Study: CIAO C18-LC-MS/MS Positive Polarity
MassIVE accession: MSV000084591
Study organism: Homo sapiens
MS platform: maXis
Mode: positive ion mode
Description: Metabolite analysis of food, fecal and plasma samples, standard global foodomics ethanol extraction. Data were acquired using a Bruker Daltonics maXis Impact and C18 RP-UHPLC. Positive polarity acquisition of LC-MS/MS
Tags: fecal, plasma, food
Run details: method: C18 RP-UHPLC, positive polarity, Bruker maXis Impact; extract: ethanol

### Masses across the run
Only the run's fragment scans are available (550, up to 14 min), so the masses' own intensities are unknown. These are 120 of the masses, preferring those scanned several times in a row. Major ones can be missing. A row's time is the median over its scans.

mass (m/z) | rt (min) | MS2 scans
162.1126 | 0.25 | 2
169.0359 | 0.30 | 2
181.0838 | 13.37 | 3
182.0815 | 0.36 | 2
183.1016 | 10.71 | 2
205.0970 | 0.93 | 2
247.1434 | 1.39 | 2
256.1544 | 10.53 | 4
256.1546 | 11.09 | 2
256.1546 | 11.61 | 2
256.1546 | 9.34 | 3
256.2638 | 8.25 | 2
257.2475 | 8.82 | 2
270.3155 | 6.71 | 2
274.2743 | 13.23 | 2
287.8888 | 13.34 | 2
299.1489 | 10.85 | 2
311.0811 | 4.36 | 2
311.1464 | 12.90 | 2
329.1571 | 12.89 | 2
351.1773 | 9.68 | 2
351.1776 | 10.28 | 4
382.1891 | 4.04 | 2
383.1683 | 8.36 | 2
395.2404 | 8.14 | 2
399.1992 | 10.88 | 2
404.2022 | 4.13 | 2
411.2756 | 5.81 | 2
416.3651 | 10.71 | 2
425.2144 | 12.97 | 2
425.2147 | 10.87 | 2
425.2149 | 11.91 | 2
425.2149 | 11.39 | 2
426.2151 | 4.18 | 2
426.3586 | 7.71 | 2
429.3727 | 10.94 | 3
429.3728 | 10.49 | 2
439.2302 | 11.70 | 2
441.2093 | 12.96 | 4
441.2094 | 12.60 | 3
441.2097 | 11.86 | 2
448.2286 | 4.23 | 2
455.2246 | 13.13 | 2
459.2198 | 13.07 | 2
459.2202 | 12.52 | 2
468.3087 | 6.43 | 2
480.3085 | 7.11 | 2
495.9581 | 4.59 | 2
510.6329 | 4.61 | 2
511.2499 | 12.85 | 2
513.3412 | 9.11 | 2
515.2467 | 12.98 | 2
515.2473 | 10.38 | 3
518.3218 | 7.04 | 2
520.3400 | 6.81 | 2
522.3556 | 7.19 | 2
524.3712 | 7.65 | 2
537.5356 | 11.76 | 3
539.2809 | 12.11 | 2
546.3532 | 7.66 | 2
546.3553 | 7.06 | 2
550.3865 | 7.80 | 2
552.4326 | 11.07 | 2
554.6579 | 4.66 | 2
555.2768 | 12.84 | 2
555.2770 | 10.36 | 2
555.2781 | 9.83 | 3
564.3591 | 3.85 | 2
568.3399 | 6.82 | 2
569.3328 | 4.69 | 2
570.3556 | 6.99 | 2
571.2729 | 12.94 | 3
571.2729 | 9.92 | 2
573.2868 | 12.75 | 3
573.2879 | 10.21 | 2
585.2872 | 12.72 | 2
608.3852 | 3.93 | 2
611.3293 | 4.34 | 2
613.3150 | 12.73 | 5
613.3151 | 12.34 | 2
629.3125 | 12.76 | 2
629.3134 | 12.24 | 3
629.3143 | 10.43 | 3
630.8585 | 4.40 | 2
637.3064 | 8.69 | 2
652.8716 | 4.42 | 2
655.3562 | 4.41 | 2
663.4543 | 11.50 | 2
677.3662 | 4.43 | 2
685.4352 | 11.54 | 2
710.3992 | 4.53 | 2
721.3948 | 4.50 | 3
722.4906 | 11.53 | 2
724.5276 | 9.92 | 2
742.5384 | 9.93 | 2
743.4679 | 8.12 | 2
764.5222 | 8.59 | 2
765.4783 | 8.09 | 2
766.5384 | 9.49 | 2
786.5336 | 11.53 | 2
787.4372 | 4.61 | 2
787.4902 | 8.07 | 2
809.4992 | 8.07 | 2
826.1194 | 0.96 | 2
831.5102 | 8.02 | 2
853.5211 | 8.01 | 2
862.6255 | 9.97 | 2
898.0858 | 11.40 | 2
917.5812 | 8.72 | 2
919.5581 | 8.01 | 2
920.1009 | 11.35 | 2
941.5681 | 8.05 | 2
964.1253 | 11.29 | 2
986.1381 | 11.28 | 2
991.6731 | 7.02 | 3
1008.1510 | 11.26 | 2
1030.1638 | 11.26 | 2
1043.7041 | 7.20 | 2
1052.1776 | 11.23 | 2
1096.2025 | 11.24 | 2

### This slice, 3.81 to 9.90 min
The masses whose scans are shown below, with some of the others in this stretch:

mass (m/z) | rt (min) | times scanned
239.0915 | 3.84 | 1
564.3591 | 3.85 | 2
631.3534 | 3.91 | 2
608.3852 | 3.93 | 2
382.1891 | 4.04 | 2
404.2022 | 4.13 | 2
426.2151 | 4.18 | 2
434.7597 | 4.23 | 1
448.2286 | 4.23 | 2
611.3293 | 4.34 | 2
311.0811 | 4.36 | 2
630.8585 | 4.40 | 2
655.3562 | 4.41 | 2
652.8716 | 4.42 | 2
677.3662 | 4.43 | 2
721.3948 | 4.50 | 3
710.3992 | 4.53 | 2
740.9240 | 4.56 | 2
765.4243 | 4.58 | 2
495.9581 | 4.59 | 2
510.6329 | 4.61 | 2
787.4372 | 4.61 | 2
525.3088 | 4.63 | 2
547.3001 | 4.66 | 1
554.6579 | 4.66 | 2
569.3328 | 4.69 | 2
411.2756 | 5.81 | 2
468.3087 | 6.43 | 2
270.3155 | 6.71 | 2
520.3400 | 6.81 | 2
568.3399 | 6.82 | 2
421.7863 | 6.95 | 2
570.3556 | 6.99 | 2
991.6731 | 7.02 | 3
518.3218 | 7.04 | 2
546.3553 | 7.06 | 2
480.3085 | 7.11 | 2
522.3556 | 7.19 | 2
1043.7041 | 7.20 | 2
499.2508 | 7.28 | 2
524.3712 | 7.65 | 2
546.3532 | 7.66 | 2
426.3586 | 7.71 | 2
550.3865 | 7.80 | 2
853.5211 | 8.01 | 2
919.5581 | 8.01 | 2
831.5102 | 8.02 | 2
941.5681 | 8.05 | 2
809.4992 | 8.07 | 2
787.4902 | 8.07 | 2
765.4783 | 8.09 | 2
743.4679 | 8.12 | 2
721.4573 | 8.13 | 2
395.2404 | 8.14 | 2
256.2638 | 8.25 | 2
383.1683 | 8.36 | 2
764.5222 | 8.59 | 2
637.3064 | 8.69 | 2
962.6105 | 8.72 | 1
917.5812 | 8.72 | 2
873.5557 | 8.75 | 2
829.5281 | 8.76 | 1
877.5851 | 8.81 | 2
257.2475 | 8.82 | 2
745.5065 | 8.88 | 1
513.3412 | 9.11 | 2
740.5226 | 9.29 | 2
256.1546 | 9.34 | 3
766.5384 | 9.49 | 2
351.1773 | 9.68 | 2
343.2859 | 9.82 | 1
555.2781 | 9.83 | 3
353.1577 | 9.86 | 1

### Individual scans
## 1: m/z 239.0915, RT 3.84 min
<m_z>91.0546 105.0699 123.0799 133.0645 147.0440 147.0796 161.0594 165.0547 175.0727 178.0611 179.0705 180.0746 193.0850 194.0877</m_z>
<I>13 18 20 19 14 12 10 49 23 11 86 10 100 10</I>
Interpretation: Best ion formula, uncertain: C12H15O5+. This spectrum alone may not be enough to confirm it.
Peaks: m/z 179.0705 C10H11O3+ (C2H4O2 lost); m/z 165.0547 C9H9O3+ (C3H6O2 lost); m/z 161.0594 C10H9O2+ (C2H6O3 lost); m/z 147.0440 C9H7O2+ (C3H8O3 lost); m/z 133.0645 C9H9O+; m/z 105.0699 C8H9+; m/z 91.0546 C7H7+

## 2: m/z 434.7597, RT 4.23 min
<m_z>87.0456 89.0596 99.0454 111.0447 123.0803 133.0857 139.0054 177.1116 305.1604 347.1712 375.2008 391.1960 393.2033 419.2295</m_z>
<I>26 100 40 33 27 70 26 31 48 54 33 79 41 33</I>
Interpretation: By mass alone: 111.0447 C6H7O2+, 89.0596 C4H9O2+. No confident formula. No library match.

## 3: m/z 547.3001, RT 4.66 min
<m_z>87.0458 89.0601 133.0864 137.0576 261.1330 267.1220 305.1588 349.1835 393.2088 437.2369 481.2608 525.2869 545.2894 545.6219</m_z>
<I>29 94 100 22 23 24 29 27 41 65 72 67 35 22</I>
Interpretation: By mass alone: 133.0864 C6H13O3+, 89.0601 C4H9O2+. No confident formula. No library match.

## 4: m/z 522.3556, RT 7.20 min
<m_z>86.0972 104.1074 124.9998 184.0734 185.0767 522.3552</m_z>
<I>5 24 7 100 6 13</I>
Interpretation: lysophosphatidylcholine; LPC 18:1; C26H52NO7P; [M+H]+. The chain is known only by its carbons and double bonds.
Peaks: m/z 522.3552 precursor; m/z 184.0734 C5H15NO4P+; m/z 124.9998 C2H6O4P+; m/z 104.1074 C5H14NO+; m/z 86.0972 C5H12N+

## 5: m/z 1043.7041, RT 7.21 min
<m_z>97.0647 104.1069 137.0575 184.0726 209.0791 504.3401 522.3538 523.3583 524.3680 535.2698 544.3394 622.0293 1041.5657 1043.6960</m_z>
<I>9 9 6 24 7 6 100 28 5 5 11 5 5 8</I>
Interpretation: Elutes with scan 4, and together they fit one molecule, C26H52NO7P, as [M+H]+ there and [2M+H]+ here. That would make the ion C52H105N2O14P2+.

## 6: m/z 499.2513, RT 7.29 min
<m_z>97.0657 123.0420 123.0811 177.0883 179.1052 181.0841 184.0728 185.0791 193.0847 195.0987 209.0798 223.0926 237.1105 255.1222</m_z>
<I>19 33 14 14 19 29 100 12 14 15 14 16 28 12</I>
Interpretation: No confident formula. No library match.

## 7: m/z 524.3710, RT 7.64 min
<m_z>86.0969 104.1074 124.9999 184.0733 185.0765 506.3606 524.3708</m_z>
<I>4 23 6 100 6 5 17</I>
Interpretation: Fragments are those of a lysophosphatidylcholine. Mass fits LPC 18:0, C26H54NO7P, as [M+H]+.
Peaks: m/z 524.3708 precursor; m/z 506.3606 C26H53NO6P+ (H2O lost); m/z 184.0733 C5H15NO4P+; m/z 124.9999 C2H6O4P+; m/z 104.1074 C5H14NO+; m/z 86.0969 C5H12N+

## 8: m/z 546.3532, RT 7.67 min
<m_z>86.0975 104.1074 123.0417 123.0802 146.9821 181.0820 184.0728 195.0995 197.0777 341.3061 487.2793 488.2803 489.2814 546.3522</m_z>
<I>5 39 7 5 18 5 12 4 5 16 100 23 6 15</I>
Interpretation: Appears at about the same time as scan 7, and the two masses fit one molecule, C26H54NO7P, as [M+H]+ there and [M+Na]+ here. That would make the ion C26H54NNaO7P+.

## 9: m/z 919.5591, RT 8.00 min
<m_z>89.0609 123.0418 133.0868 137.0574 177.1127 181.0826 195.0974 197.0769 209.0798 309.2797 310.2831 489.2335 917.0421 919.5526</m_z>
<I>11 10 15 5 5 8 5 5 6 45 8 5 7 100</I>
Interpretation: By mass alone: 133.0868 C6H13O3+. No confident formula. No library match.

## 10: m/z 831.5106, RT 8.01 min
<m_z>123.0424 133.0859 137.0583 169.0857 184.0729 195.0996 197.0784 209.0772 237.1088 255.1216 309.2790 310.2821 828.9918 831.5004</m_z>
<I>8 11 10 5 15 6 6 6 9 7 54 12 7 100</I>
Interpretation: By mass alone: 133.0859 C6H13O3+. No confident formula. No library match.

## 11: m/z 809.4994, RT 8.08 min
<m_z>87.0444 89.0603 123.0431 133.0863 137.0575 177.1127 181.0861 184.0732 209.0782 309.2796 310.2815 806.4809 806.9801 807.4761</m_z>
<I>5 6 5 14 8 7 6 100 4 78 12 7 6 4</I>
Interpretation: By mass alone: 133.0863 C6H13O3+, 89.0603 C4H9O2+. No confident formula. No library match.

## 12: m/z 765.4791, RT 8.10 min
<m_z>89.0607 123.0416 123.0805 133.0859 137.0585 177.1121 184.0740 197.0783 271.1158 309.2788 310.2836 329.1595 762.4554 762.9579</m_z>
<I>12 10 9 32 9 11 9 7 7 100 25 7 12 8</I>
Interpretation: By mass alone: 133.0859 C6H13O3+. No confident formula. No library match.

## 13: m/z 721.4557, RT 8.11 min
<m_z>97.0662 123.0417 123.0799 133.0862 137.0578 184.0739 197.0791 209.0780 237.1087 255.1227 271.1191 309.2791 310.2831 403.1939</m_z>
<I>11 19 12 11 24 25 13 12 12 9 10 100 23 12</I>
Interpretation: By mass alone: 133.0862 C6H13O3+. No confident formula. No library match.

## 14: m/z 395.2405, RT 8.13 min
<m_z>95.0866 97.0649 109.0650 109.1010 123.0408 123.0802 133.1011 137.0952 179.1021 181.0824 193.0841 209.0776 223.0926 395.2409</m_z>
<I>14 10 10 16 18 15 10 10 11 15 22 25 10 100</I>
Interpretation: Best ion formula, uncertain: C20H36NaO6+. This scan alone may not settle the call.
Peaks: m/z 395.2409 precursor; m/z 193.0841 C9H14NaO3+; m/z 133.1011 C10H13+; m/z 109.1010 C8H13+; m/z 109.0650 C7H9O+; m/z 97.0649 C6H9O+; m/z 95.0866 C7H11+

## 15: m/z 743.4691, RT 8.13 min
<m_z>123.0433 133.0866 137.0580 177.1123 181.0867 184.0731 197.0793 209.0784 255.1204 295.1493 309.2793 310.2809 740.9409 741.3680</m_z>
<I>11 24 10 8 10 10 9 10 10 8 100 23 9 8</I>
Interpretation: By mass alone: 133.0866 C6H13O3+. No confident formula. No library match.

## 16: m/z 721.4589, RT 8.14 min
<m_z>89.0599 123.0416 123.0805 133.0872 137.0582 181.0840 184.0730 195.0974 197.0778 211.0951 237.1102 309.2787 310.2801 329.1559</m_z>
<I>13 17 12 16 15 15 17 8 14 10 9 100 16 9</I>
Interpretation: By mass alone: 89.0599 C4H9O2+. No confident formula. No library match.

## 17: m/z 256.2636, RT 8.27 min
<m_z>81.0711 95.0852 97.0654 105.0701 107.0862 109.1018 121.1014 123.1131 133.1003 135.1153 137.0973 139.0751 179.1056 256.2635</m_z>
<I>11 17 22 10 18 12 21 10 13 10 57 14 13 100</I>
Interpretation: The ion is C16H34NO+.

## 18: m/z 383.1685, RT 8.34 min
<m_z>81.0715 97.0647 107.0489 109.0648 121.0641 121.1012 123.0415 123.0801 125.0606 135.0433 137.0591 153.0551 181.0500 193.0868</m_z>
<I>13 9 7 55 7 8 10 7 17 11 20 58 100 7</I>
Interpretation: By mass alone: 153.0551 C8H9O3+, 125.0606 C7H9O2+, 121.1012 C9H13+, 109.0648 C7H9O+, 97.0647 C6H9O+. No confident formula. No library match.

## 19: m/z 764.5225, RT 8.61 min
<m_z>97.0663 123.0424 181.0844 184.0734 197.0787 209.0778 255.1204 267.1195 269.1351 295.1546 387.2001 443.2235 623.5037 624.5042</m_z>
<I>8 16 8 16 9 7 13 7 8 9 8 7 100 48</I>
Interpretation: The ion is C43H75NO8P+.

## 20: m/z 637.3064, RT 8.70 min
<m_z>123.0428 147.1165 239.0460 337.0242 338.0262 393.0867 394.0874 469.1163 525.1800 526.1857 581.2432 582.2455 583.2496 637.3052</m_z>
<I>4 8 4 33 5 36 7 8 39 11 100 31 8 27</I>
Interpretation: Best ion formula, uncertain: C33H51O8P2+.
Peaks: m/z 637.3052 precursor; m/z 581.2432 C29H43O8P2+ (C4H8 lost); m/z 393.0867 C15H23O8P2+; m/z 337.0242 C11H15O8P2+; m/z 239.0460 C4H17O7P2+; m/z 147.1165 C11H15+
Candidates for C33H50O8P2 [M+H]+, with the chance of each: CC(C)(C)c1ccc(OP2(=O)OCC3(CO2)COP(=O)(Oc2ccc(C(C)(C)C)cc2C(C)(C)C)OC3)c(C(C)(C)C)c1: 47%; none of these: 53%

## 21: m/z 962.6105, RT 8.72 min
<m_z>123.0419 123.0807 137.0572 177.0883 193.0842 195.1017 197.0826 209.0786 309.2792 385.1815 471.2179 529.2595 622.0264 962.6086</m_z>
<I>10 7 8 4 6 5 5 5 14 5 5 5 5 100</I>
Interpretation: No confident formula. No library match.

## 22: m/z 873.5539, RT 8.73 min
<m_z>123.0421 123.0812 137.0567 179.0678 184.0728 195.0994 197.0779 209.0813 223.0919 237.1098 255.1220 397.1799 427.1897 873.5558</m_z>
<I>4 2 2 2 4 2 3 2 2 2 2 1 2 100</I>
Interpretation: No confident formula. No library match.

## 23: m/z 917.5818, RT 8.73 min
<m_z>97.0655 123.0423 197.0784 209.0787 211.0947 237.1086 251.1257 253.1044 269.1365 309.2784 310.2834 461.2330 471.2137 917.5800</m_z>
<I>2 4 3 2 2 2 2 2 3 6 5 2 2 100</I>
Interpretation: By mass alone: 97.0655 C6H9O+. No confident formula. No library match.

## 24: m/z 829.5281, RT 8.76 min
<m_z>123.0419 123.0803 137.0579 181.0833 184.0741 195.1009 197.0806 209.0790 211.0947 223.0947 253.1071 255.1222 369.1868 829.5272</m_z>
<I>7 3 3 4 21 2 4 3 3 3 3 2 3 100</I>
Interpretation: No confident formula. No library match.

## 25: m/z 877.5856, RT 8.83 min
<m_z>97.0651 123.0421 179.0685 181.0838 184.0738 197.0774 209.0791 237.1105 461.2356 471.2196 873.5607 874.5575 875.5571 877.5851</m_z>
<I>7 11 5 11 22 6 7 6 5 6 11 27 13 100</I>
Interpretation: By mass alone: 97.0651 C6H9O+. No confident formula. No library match.

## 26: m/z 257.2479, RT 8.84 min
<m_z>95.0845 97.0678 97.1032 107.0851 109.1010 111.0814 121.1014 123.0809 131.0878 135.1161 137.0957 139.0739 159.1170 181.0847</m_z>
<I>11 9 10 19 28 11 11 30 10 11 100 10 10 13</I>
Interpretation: Best ion formula, uncertain: C16H33O2+. May be an in-source fragment.

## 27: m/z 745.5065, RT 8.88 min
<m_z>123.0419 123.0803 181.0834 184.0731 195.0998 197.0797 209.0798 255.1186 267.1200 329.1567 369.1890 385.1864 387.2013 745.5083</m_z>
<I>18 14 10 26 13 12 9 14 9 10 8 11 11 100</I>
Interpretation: No confident formula. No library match.

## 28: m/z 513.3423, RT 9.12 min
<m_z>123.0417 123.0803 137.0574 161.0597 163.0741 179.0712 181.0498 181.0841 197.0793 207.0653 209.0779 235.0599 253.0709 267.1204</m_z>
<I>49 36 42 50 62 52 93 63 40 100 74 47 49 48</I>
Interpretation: Best ion formula, uncertain: C28H49O8+. This scan alone may not settle the call.

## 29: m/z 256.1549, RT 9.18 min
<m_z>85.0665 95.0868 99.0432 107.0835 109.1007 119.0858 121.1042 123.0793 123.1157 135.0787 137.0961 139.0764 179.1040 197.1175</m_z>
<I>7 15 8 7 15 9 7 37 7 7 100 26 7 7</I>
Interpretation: Best ion formula, uncertain: C13H22NO4+. This scan alone may not settle the call.
Peaks: m/z 197.1175 C11H17O3+ (C2H5NO lost); m/z 139.0764 C8H11O2+; m/z 137.0961 C9H13O+; m/z 119.0858 C9H11+; m/z 109.1007 C8H13+; m/z 95.0868 C7H11+

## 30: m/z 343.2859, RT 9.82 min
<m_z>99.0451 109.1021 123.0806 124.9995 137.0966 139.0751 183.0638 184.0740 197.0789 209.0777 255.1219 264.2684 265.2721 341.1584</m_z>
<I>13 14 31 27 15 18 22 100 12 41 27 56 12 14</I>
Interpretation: By mass alone: 137.0966 C9H13O+. No confident formula. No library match.

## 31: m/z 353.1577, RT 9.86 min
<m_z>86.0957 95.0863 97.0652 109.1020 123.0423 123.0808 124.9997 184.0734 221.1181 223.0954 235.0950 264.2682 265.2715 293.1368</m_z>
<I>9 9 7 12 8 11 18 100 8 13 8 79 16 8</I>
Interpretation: By mass alone: 109.1020 C8H13+, 97.0652 C6H9O+, 95.0863 C7H11+. No confident formula. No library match.

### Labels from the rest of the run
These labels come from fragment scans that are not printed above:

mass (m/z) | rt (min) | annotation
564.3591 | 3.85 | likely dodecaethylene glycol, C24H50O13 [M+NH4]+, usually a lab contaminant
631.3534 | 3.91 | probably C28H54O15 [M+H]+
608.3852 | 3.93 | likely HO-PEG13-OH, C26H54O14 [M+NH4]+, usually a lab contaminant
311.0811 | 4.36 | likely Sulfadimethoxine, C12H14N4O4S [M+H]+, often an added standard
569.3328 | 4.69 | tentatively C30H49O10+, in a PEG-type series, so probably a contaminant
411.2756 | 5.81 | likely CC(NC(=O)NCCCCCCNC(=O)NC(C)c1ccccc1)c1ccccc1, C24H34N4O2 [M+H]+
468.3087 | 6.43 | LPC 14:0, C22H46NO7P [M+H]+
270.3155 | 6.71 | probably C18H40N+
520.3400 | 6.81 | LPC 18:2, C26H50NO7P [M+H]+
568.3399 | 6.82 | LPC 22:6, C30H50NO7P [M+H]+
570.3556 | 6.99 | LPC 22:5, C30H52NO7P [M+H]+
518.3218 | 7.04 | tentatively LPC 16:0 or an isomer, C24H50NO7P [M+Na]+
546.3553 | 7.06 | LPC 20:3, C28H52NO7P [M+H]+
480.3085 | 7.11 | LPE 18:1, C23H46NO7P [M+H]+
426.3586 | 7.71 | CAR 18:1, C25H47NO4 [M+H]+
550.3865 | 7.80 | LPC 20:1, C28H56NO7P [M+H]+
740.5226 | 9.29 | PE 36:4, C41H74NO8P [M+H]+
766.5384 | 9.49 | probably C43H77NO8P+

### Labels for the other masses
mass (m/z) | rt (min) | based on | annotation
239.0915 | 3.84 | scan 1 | tentatively C12H15O5+
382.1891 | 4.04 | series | probably a PEG-type polymer or detergent, one of a series with steps of C2H4O
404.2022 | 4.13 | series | probably a PEG-type polymer or detergent, one of a series with steps of C2H4O
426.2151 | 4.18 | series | probably a PEG-type polymer or detergent, one of a series with steps of C2H4O
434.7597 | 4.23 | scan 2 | not assigned
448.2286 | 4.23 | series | probably a PEG-type polymer or detergent, one of a series with steps of C2H4O
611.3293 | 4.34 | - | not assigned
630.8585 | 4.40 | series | probably a PEG-type polymer or detergent, one of a series with steps of C2H4O
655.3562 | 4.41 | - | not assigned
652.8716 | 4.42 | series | probably a PEG-type polymer or detergent, one of a series with steps of C2H4O
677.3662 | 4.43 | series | probably a PEG-type polymer or detergent, one of a series with steps of C2H4O
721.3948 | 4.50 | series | probably a PEG-type polymer or detergent, one of a series with steps of C2H4O
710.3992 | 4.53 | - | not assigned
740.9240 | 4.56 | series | probably a PEG-type polymer or detergent, one of a series with steps of C2H4O
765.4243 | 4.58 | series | probably a PEG-type polymer or detergent, one of a series with steps of C2H4O
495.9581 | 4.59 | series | probably a PEG-type polymer or detergent, one of a series with steps of C2H4O
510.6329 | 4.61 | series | probably a PEG-type polymer or detergent, one of a series with steps of C2H4O
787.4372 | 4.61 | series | probably a PEG-type polymer or detergent, one of a series with steps of C2H4O
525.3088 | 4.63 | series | probably a PEG-type polymer or detergent, one of a series with steps of C2H4O
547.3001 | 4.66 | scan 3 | not assigned
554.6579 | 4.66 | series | probably a PEG-type polymer or detergent, one of a series with steps of C2H4O
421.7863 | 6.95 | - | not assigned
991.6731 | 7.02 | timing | probably [2M+H]+ of the molecule that gives 518.3218 (tentatively LPC 16:0 or an isomer)
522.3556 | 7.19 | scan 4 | LPC 18:1, C26H52NO7P [M+H]+
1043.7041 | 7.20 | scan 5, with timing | probably [2M+H]+ of the molecule that gives 522.3556 (LPC 18:1)
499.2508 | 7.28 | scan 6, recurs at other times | not assigned (perhaps background, or a peak's tail)
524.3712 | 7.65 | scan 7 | LPC 18:0, C26H54NO7P [M+H]+
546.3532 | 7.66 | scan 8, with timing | probably [M+Na]+ of the molecule that gives 524.3712 (LPC 18:0)
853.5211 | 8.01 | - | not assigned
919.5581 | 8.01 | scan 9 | not assigned
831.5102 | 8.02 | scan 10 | not assigned
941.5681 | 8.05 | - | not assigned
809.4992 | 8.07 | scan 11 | not assigned
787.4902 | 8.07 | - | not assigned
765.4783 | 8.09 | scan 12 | not assigned
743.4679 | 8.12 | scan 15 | not assigned
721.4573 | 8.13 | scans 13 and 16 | not assigned
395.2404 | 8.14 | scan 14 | tentatively C20H36NaO6+
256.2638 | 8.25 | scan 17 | probably C16H34NO+
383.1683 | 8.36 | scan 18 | not assigned
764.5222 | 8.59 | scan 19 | probably C43H75NO8P+
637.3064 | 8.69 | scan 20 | tentatively C33H51O8P2+
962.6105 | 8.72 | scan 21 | not assigned
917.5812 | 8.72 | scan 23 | not assigned
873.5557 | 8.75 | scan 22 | not assigned
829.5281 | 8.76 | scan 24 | not assigned
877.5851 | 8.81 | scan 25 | not assigned
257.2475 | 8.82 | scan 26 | tentatively C16H33O2+
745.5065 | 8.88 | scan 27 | not assigned
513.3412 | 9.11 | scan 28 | tentatively C28H49O8+
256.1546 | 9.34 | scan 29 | tentatively C13H22NO4+
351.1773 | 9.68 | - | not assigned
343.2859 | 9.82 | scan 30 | not assigned
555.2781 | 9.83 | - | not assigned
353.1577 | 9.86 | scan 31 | not assigned

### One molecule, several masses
- At 7.04 min, 2 masses probably come from one molecule, tentatively LPC 16:0 or an isomer (C24H50NO7P): 518.3218 [M+Na]+ and 991.6731 [2M+H]+.
- At 7.19 min, 2 masses probably come from one molecule, LPC 18:1 (C26H52NO7P): 522.3556 [M+H]+ and 1043.7041 [2M+H]+.
- At 7.65 min, 2 masses probably come from one molecule, LPC 18:0 (C26H54NO7P): 524.3712 [M+H]+ and 546.3532 [M+Na]+.